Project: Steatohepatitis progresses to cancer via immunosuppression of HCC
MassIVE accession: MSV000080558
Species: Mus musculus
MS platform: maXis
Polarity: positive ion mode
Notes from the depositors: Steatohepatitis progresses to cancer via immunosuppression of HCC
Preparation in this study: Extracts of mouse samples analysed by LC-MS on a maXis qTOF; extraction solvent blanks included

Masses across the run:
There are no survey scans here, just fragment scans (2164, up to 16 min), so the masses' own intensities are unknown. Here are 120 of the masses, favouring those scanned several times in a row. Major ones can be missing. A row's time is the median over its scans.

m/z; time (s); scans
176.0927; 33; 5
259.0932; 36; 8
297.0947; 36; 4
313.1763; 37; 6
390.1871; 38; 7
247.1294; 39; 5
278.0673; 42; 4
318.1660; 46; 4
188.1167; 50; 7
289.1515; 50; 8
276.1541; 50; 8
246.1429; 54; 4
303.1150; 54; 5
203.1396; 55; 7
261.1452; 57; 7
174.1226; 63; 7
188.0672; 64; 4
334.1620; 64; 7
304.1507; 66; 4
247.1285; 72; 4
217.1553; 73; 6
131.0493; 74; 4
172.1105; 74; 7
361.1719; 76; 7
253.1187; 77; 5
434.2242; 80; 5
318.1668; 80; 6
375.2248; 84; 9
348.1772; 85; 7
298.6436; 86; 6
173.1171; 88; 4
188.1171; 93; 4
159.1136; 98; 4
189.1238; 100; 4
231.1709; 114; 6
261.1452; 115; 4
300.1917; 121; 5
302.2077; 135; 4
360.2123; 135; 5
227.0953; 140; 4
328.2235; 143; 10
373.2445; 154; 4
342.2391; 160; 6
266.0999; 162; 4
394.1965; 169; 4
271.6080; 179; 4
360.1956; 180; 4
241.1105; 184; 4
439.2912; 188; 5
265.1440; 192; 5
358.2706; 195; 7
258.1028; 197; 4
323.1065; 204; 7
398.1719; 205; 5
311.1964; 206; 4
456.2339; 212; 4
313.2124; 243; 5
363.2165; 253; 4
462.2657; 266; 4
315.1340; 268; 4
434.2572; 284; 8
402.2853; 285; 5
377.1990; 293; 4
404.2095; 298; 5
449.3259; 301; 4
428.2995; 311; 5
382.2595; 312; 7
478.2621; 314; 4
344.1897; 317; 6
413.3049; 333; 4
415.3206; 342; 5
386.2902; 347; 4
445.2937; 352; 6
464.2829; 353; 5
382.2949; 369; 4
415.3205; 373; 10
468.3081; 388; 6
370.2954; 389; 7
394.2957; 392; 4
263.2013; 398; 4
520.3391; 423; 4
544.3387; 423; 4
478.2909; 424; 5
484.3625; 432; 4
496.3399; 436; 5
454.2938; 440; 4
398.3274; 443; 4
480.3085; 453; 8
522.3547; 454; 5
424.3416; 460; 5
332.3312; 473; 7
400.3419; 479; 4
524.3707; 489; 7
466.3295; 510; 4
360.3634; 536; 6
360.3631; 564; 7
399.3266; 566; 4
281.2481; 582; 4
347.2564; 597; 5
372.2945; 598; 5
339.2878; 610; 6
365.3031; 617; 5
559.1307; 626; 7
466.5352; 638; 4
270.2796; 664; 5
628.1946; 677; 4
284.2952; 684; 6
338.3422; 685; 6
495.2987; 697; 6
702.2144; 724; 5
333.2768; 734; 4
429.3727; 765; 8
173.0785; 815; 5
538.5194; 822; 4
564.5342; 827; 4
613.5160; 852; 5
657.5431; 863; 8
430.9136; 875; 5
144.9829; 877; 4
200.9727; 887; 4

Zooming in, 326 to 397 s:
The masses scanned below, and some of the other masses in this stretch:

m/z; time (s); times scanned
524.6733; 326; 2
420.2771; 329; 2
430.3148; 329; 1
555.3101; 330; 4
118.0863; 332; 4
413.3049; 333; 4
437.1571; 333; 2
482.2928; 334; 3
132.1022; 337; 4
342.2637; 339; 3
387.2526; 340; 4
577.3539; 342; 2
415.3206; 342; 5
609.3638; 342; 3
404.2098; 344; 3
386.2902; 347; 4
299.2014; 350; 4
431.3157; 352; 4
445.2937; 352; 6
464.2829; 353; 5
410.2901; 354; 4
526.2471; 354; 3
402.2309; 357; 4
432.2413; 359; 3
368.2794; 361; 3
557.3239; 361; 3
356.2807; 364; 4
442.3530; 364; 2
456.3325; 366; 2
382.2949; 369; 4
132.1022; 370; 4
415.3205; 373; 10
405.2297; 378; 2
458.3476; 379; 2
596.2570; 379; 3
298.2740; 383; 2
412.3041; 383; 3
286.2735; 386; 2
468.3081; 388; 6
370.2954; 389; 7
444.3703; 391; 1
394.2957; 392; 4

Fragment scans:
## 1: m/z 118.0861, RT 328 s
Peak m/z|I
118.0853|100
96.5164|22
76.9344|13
Tentative composition C5H12NO2+. This scan alone may not settle the call.

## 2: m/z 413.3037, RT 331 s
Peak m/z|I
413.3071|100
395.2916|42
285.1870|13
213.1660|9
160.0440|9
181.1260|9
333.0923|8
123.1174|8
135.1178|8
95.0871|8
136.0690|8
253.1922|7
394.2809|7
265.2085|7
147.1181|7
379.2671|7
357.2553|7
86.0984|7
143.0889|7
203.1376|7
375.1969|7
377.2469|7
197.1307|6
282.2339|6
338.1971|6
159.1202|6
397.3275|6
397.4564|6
Losses from the precursor: H2O to 395.2916. Tentative composition C27H41O3+.

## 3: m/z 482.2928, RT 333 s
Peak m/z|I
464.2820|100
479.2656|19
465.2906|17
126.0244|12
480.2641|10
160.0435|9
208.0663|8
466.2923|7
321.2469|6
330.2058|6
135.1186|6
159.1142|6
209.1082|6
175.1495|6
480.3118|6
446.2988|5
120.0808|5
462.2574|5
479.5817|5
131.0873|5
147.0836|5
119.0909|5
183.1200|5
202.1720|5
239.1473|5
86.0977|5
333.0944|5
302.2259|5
Losses from the precursor: H2O to 464.2820. Tentative composition C23H40N5O6+. This spectrum alone may not be enough to confirm it.

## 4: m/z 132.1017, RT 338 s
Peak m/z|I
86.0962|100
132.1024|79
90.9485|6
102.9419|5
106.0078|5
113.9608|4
Likely formula C6H13NO2 ([M+H]+, ion C6H14NO2+). Class: Carboxylic acids and derivatives.

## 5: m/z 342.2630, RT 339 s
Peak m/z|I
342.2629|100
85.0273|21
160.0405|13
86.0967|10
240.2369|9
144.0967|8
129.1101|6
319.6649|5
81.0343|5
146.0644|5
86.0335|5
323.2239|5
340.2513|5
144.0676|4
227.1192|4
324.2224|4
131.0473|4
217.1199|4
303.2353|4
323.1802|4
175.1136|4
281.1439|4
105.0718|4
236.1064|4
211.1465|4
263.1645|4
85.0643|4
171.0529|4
Tentative composition C19H36NO4+.

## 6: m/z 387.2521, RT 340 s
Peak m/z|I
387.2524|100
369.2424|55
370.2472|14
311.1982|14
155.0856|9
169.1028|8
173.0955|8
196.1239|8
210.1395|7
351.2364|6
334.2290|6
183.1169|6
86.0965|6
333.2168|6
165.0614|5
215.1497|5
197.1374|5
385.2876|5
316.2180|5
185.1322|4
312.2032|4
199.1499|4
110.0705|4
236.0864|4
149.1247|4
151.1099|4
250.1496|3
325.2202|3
Losses from the precursor: H2O to 369.2424. Fragments with one fitting formula: 86.0965 C5H12N+. No confident formula. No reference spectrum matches.

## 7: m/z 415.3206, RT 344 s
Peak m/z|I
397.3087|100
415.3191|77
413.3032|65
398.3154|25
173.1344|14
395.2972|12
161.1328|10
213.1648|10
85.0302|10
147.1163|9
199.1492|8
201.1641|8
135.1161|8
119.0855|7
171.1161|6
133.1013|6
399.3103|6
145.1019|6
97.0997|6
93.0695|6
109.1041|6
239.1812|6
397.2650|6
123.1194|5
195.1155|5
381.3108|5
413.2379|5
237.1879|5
Composition C27H43O3+; not identified further.

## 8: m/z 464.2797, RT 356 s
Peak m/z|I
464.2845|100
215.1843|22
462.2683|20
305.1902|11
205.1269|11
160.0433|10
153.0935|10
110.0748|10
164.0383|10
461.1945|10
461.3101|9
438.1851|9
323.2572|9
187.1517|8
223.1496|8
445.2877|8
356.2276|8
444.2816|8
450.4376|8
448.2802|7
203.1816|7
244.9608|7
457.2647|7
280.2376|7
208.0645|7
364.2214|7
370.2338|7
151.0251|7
Assigned ions: 370.2338 C16H37NO6P+, 323.2572 C20H35O3+, 305.1902 C15H30O4P+, 223.1496 C17H19+, 203.1816 C15H23+. Fragments are those of a lysophosphatidylethanolamine. Mass fits LPE 17:2, C22H42NO7P, as [M+H]+.

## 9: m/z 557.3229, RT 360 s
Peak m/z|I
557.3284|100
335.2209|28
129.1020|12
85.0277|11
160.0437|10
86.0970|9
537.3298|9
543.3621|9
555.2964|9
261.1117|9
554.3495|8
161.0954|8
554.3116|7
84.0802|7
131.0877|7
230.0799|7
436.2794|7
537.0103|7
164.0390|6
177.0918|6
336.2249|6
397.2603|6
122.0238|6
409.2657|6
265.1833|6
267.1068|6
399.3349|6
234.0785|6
Fragments with one fitting formula: 86.0970 C5H12N+, 84.0802 C5H10N+. Commonly read as 86.0970 (leucine or isoleucine immonium), 84.0802 (lysine or pipecolate immonium), though other structures fit. No confident formula. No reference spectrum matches.

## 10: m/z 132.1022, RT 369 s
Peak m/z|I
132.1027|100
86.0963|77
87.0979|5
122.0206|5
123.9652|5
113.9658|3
Likely formula C6H13NO2 ([M+H]+, ion C6H14NO2+).
Possible structures for C6H13NO2 [M+H]+ (probability):
- Leucine, CC(C)CC(N)C(=O)O 34%
- other 66%

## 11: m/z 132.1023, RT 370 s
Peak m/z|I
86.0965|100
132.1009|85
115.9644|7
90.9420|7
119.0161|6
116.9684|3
Likely formula C6H13NO2 ([M+H]+, ion C6H14NO2+). Class: Carboxylic acids and derivatives.

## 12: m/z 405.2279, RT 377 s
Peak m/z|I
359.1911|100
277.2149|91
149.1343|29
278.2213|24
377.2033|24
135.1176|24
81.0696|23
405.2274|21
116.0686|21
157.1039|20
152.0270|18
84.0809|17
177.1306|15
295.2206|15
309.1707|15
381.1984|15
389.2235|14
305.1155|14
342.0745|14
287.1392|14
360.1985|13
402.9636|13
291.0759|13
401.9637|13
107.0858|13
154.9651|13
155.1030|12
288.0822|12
Fragments with one fitting formula: 149.1343 C11H17+, 135.1176 C10H15+, 84.0809 C5H10N+. Commonly read as 84.0809 (lysine or pipecolate immonium), though other structures fit. No confident formula. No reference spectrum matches.

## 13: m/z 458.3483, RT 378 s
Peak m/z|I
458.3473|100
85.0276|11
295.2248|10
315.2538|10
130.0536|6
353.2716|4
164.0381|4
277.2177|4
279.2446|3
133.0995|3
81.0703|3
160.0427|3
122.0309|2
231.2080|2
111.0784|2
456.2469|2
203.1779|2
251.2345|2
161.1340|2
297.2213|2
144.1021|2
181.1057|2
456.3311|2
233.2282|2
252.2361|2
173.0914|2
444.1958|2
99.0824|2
Lipid: CAR 18:1;O2 (C25H47NO6, [M+H]+).

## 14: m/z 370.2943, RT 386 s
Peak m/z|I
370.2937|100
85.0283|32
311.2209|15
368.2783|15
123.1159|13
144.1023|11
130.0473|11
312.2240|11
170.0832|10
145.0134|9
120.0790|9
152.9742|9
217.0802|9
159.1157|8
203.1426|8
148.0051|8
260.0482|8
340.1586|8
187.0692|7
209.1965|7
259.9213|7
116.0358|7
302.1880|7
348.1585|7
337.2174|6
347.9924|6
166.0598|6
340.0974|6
Level 3: CAR 14:1 | C21H39NO4 | [M+H]+.

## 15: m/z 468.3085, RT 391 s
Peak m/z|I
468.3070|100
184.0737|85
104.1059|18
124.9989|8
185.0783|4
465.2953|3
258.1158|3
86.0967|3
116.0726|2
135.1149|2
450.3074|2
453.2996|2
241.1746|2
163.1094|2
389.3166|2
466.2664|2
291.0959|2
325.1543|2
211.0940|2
Fragment formulas: 184.0737 C5H15NO4P+, 104.1059 C5H14NO+. Level 3: LPC 14:0 | C22H46NO7P | [M+H]+. The spectrum gives chain length, not branching or attachment site.

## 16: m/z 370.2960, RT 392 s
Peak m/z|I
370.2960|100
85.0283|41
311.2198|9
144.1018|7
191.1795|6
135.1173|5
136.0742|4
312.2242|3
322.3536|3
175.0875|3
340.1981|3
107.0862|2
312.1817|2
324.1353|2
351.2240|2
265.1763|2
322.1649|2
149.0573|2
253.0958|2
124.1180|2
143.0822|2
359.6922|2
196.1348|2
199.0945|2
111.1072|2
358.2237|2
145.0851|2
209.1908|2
Lipid: CAR 14:1 (C21H39NO4, [M+H]+). The chain is known only by its carbons and double bonds.

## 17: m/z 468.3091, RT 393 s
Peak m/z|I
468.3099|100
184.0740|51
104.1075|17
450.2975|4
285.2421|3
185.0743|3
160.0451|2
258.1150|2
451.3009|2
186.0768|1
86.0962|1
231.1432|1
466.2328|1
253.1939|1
lysophosphatidylcholine; LPC 14:0; C22H46NO7P; [M+H]+.

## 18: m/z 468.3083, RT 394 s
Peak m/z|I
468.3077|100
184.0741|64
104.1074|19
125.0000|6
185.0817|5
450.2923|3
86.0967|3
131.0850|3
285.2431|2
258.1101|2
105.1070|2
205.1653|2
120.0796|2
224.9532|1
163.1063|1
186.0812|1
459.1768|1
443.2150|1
lysophosphatidylcholine; LPC 14:0; C22H46NO7P; [M+H]+.

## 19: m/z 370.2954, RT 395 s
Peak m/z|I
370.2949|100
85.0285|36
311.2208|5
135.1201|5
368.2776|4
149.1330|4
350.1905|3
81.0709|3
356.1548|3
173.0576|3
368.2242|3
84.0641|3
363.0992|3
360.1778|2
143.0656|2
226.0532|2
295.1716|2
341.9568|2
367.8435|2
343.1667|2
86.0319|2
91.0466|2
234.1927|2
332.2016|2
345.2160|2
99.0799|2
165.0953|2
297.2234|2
Peaks explained: 311.2208 C18H31O4+, 85.0285 C4H5O2+. Composition C21H40NO4+; not identified further.

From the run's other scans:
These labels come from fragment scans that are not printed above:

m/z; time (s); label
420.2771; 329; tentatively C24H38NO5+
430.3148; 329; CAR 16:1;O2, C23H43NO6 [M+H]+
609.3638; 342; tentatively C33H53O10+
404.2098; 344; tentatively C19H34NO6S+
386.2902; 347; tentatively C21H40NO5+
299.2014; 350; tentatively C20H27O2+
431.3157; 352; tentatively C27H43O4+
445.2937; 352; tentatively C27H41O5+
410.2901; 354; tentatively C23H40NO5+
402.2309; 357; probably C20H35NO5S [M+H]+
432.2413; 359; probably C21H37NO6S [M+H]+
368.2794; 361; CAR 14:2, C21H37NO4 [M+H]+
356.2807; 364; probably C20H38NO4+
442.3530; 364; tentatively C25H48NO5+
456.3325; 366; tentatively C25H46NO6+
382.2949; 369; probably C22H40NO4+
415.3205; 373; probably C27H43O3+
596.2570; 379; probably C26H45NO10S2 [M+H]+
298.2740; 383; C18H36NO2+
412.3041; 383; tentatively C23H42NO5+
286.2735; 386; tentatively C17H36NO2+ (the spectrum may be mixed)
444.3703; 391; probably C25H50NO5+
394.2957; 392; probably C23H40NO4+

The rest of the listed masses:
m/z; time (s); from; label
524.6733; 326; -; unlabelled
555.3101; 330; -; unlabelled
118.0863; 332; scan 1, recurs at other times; tentatively C5H12NO2+ (perhaps background, or a peak's tail)
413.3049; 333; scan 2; tentatively C27H41O3+
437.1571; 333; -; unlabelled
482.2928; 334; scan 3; tentatively C23H40N5O6+
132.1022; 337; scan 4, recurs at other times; probably C6H13NO2 [M+H]+ (perhaps background, or a peak's tail)
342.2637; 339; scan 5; tentatively C19H36NO4+
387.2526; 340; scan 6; unlabelled
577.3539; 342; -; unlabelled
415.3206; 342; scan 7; C27H43O3+
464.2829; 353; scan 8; LPE 17:2, C22H42NO7P [M+H]+
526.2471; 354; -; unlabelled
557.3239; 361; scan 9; unlabelled
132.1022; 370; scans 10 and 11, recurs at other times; probably C6H13NO2 [M+H]+ (perhaps background, or a peak's tail)
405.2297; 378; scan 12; unlabelled
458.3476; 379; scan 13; CAR 18:1;O2, C25H47NO6 [M+H]+
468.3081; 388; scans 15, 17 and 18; LPC 14:0, C22H46NO7P [M+H]+
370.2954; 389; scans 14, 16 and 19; CAR 14:1, C21H39NO4 [M+H]+